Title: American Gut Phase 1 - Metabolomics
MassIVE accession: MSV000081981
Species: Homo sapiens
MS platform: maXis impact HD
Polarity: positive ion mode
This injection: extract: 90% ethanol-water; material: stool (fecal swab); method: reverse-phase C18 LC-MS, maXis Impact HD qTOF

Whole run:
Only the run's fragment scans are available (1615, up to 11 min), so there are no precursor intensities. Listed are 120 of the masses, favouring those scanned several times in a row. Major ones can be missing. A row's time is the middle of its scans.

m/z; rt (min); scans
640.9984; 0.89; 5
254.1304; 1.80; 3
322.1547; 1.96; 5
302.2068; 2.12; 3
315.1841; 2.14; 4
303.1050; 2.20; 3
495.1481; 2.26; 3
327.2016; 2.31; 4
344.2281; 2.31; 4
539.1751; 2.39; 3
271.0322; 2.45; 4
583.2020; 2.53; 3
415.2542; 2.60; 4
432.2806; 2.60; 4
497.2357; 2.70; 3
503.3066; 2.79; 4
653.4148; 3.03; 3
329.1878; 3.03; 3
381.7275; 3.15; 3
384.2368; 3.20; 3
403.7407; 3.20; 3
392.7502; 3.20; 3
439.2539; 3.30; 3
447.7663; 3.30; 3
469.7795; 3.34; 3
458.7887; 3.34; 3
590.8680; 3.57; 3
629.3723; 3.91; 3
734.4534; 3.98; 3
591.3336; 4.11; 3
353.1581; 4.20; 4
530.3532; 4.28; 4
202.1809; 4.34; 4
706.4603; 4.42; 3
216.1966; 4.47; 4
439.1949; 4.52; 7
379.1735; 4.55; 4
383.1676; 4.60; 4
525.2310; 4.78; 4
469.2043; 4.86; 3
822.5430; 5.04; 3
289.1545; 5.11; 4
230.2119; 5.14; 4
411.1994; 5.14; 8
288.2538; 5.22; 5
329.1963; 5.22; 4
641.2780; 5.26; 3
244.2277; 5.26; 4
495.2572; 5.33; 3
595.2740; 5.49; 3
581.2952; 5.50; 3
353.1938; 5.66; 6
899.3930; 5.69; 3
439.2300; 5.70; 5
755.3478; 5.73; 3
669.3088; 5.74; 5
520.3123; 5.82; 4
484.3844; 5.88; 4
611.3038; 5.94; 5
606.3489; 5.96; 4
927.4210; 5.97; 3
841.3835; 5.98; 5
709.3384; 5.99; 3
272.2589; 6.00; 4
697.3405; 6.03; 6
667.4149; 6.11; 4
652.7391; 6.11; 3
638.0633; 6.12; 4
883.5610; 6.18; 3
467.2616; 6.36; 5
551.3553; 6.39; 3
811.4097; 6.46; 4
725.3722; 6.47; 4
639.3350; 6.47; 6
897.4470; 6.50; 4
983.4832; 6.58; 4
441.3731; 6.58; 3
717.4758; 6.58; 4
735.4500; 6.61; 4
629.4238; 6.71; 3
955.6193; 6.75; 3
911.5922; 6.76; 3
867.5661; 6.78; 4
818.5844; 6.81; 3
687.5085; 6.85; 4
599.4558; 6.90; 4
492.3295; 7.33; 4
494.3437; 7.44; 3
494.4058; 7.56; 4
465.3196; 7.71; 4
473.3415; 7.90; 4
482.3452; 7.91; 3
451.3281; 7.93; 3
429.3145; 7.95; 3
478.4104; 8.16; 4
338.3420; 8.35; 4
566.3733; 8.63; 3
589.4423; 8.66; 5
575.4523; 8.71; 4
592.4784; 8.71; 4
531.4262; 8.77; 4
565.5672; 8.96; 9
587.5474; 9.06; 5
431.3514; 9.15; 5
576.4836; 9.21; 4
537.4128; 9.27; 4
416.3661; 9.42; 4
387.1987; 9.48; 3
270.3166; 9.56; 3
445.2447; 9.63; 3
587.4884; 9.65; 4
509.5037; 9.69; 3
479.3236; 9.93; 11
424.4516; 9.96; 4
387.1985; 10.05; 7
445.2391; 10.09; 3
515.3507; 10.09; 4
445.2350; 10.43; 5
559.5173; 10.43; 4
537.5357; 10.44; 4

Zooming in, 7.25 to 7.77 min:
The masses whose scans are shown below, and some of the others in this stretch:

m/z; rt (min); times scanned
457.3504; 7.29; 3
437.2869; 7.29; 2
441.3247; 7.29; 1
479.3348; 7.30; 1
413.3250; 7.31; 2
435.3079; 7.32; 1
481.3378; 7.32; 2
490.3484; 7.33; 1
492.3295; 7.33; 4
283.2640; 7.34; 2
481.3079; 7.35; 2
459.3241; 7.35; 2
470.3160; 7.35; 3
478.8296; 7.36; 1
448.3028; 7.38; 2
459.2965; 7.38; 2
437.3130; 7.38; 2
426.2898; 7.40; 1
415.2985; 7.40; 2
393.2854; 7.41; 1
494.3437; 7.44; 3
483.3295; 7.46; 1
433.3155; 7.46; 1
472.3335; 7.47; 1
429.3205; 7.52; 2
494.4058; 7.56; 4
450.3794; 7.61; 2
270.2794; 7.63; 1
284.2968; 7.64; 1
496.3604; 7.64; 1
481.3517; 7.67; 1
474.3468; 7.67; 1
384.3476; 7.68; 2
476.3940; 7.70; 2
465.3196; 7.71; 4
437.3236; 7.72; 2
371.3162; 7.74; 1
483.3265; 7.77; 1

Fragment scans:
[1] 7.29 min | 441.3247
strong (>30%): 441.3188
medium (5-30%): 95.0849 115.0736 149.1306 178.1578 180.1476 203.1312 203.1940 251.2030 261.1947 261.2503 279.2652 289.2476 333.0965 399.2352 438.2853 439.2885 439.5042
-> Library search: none. No formula scored well. Low-mass fragments fit 95.0849 C7H11+.

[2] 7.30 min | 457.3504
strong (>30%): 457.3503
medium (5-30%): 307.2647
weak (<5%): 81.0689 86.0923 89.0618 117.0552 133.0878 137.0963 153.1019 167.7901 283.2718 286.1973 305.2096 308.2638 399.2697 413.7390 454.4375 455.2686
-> Tentative composition C26H49O6+. A better scan would help confirm this.

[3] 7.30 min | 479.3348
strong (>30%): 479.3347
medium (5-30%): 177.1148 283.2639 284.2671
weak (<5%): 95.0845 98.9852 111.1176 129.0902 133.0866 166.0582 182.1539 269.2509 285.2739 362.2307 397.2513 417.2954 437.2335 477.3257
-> Tentative composition C28H47O6+. A better scan would help confirm this.
Fragment ions:
95.0845 C7H11+
111.1176 C8H15+
129.0902 C7H13O2+
283.2639 C18H35O2+
479.3347 C28H47O6+ (precursor)

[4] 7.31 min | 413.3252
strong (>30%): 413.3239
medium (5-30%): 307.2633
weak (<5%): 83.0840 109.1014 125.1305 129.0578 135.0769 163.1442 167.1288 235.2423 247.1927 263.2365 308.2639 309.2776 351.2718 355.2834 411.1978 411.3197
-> Tentative composition C24H45O5+.
Fragment ions:
109.1014 C8H13+
235.2423 C17H31+
263.2365 C18H31O+
307.2633 C20H35O2+
309.2776 C20H37O2+
355.2834 C21H39O4+ (C3H6O lost)
Candidates, with the chance of each:
CCCCCC=CCC=CCCCCCCCC(=O)OCCOCCOCCO as [M+H]+ 0.20
CCCCCCCCCCCCCCCCC1(OC)C=CC(CC(=O)OC)OO1 as [M+H]+ 0.05
Sorbitan stearate, CCCCCCCCCCCCCCCCCC(=O)OCC(O)C1OCC(O)C1O as [M+H-H2O]+ 0.04
2-(2-acetyloxyethoxy)ethyl (Z)-octadec-9-enoate, CCCCCCCCC=CCCCCCCCC(=O)OCCOCCOC(C)=O as [M+H]+ 0.03
something else 0.68

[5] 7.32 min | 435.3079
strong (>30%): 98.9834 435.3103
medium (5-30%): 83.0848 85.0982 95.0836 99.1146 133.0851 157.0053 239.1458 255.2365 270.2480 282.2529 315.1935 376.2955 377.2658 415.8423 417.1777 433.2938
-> [M+Na]+ of C24H44O5; a weak lead is CCCCCC=CCC=CCCCCCCCC(=O)OCCOCCOCCO or something close to it. Another ion of the same compound would help confirm this.
Fragment ions:
83.0848 C6H11+
435.3103 C24H44NaO5+ (precursor)

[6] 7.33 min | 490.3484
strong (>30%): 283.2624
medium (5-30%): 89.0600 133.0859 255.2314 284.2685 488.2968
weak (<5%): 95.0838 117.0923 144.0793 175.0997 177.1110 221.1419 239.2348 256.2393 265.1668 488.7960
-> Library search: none. No formula scored well. Low-mass fragments fit 89.0600 C4H9O2+.

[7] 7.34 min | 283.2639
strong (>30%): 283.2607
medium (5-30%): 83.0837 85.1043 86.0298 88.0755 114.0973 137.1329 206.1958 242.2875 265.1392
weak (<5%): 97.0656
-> Tentative composition C18H35O2+. A better scan would help confirm this.

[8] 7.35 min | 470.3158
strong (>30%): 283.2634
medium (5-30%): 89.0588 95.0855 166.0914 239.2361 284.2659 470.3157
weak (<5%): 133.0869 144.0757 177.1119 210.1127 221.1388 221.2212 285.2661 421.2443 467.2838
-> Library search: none. No formula scored well. Low-mass fragments fit 95.0855 C7H11+, 89.0588 C4H9O2+.

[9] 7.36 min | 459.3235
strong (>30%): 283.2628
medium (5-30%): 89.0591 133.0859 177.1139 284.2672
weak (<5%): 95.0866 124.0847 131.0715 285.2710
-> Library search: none. No formula scored well. Low-mass fragments fit 89.0591 C4H9O2+.

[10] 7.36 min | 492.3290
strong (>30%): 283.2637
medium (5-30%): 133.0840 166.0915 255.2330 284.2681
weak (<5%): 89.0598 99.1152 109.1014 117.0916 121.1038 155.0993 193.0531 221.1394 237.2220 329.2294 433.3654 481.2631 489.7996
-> Tentative composition C28H46NO6+. A better scan would help confirm this.
Fragment ions:
255.2330 C16H31O2+
283.2637 C18H35O2+

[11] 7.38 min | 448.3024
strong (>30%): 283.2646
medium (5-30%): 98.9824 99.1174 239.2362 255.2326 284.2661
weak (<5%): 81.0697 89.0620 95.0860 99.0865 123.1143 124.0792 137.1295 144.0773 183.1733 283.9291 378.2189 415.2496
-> Tentative composition C26H42NO5+. A better scan would help confirm this.

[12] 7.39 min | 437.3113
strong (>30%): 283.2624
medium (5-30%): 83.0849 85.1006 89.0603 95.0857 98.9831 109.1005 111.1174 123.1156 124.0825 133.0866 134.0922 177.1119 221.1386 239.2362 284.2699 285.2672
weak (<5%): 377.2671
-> Tentative composition C22H45O8+. A better scan would help confirm this.
Fragment ions:
83.0849 C6H11+
85.1006 C6H13+
89.0603 C4H9O2+
95.0857 C7H11+
109.1005 C8H13+
111.1174 C8H15+
123.1156 C9H15+
177.1119 C8H17O4+
221.1386 C10H21O5+
239.2362 C16H31O+
283.2624 C18H35O2+

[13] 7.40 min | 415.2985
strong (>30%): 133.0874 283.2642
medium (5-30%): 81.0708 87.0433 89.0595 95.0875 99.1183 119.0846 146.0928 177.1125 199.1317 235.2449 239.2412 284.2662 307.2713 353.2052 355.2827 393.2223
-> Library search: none. No formula scored well. Low-mass fragments fit 119.0846 C9H11+, 89.0595 C4H9O2+, 87.0433 C4H7O2+.

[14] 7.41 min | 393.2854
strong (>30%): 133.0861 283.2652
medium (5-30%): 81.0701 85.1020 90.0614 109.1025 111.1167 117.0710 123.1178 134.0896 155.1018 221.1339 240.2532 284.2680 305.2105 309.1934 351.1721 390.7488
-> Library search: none. No formula scored well. Low-mass fragments fit 111.1167 C8H15+, 85.1020 C6H13+, 81.0701 C6H9+.

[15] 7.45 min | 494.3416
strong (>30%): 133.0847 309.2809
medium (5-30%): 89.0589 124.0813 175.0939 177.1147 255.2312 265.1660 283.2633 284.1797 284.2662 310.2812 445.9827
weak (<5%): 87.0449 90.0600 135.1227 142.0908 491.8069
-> Tentative composition C26H49NNaO6+. A better scan would help confirm this.

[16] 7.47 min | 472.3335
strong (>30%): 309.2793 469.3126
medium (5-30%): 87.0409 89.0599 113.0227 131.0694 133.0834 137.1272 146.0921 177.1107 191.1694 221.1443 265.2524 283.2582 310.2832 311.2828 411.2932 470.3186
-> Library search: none. No formula scored well. Low-mass fragments fit 113.0227 C5H5O3+, 89.0599 C4H9O2+.

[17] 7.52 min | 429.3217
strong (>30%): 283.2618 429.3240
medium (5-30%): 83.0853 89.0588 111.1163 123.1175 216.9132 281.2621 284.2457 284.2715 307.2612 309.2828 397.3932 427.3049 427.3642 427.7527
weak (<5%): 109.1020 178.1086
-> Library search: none. Candidate ion formulas, none certain: C24H45O6+ 0.47. Precursor loses C6H10O4 to 283.2618. Low-mass fragments fit 123.1175 C9H15+, 111.1163 C8H15+, 109.1020 C8H13+, 89.0588 C4H9O2+, 83.0853 C6H11+.

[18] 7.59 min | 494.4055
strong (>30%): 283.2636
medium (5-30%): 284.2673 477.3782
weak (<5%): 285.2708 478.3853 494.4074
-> The ion is C26H56NO7+. Much of the strong signal is not assigned to this ion.

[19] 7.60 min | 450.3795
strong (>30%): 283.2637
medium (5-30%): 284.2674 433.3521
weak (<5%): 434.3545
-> The ion is C24H52NO6+. Much of the strong signal is not assigned to this ion.

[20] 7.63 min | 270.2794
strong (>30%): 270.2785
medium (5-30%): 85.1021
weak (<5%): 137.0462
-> The ion is C17H36NO+. A better scan would help confirm this.

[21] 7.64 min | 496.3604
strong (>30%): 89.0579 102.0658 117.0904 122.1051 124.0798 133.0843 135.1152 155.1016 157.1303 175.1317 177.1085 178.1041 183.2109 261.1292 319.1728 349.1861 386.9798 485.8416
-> Tentative composition C28H50NO6+. A better scan would help confirm this. Much of the strong signal is not assigned to this ion.

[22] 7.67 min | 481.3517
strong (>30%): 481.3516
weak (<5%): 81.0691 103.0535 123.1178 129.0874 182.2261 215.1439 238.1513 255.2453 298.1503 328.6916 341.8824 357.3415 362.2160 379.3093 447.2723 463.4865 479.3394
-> Tentative composition C26H50NaO6+. Another ion of the same compound would help confirm this.

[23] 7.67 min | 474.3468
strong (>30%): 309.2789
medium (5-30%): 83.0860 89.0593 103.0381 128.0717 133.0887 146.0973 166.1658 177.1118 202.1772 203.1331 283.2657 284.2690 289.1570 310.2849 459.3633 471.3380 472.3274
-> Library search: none. No formula scored well. Low-mass fragments fit 103.0381 C4H7O3+, 89.0593 C4H9O2+, 83.0860 C6H11+.

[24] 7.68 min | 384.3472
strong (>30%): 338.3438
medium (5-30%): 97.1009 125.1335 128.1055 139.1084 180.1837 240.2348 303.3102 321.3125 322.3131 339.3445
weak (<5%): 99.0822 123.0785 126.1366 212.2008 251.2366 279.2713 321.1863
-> The ion is C23H46NO3+.

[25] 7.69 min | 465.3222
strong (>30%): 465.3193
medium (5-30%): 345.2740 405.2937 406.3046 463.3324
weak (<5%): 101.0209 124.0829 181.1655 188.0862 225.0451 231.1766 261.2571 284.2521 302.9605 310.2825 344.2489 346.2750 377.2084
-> Tentative composition C27H45O6+. A better scan would help confirm this.

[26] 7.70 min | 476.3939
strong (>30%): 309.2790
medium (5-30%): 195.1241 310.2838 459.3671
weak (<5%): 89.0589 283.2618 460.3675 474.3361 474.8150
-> The ion is C26H54NO6+. Much of the strong signal is not assigned to this ion.

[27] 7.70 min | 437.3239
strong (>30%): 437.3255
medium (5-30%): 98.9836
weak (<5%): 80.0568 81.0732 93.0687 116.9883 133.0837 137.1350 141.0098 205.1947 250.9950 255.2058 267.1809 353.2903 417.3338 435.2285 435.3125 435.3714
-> Tentative composition C24H46NaO5+. Another ion of the same compound would help confirm this.
Fragment ions:
93.0687 C7H9+
205.1947 C15H25+
437.3255 C24H46NaO5+ (precursor)

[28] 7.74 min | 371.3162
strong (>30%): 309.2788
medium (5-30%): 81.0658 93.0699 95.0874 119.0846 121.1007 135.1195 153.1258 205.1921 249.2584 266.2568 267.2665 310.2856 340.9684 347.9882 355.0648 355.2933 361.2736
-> Tentative composition C22H43O4+.
Fragment ions:
93.0699 C7H9+
119.0846 C9H11+
121.1007 C9H13+
249.2584 C18H33+
267.2665 C18H35O+
309.2788 C20H37O2+ (C2H6O2 lost)

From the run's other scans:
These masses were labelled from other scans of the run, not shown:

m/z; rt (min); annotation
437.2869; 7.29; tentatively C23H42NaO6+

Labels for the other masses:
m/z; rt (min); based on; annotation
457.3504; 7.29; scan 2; tentatively C26H49O6+
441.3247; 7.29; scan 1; no label
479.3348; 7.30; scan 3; tentatively C28H47O6+
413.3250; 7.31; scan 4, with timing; probably [M+H]+ of the molecule that gives 435.3079 (tentatively CCCCCC=CCC=CCCCCCCCC(=O)OCCOCCOCCO or an isomer), usually a lab contaminant
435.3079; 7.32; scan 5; tentatively CCCCCC=CCC=CCCCCCCCC(=O)OCCOCCOCCO or an isomer, C24H44O5 [M+Na]+, usually a lab contaminant
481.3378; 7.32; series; likely an ethoxylated polymer, one of a series 44.026 Da apart in neutral mass
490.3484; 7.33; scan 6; no label
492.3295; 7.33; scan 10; tentatively C28H46NO6+
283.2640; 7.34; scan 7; tentatively C18H35O2+
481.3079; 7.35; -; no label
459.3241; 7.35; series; likely an ethoxylated polymer, one of a series 44.026 Da apart in neutral mass
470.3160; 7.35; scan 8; no label
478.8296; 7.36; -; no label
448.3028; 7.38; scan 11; tentatively C26H42NO5+
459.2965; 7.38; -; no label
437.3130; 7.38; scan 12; tentatively C22H45O8+, in a PEG-type series, so probably a contaminant
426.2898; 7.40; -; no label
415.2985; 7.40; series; likely an ethoxylated polymer, one of a series 44.026 Da apart in neutral mass
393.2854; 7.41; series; likely an ethoxylated polymer, one of a series 44.026 Da apart in neutral mass
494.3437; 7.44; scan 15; tentatively C26H49NNaO6+
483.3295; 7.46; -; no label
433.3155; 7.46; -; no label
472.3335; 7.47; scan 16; no label
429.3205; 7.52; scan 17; no label
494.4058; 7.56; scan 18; probably C26H56NO7+ (the spectrum may be mixed)
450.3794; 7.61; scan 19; probably C24H52NO6+ (the spectrum may be mixed)
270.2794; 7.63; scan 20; probably C17H36NO+
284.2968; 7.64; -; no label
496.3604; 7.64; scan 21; tentatively C28H50NO6+ (the spectrum may be mixed)
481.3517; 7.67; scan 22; tentatively C26H50NaO6+
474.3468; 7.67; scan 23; no label
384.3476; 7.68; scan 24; probably C23H46NO3+
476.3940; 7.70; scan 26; probably C26H54NO6+ (the spectrum may be mixed)
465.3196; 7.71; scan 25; tentatively C27H45O6+
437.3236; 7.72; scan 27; tentatively C24H46NaO5+
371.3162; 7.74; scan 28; tentatively C22H43O4+
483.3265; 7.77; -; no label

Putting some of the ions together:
- At 7.32 min, 2 masses probably come from one molecule, tentatively CCCCCC=CCC=CCCCCCCCC(=O)OCCOCCOCCO or an isomer (C24H44O5), usually a lab contaminant: 435.3079 [M+Na]+ and 413.3250 [M+H]+.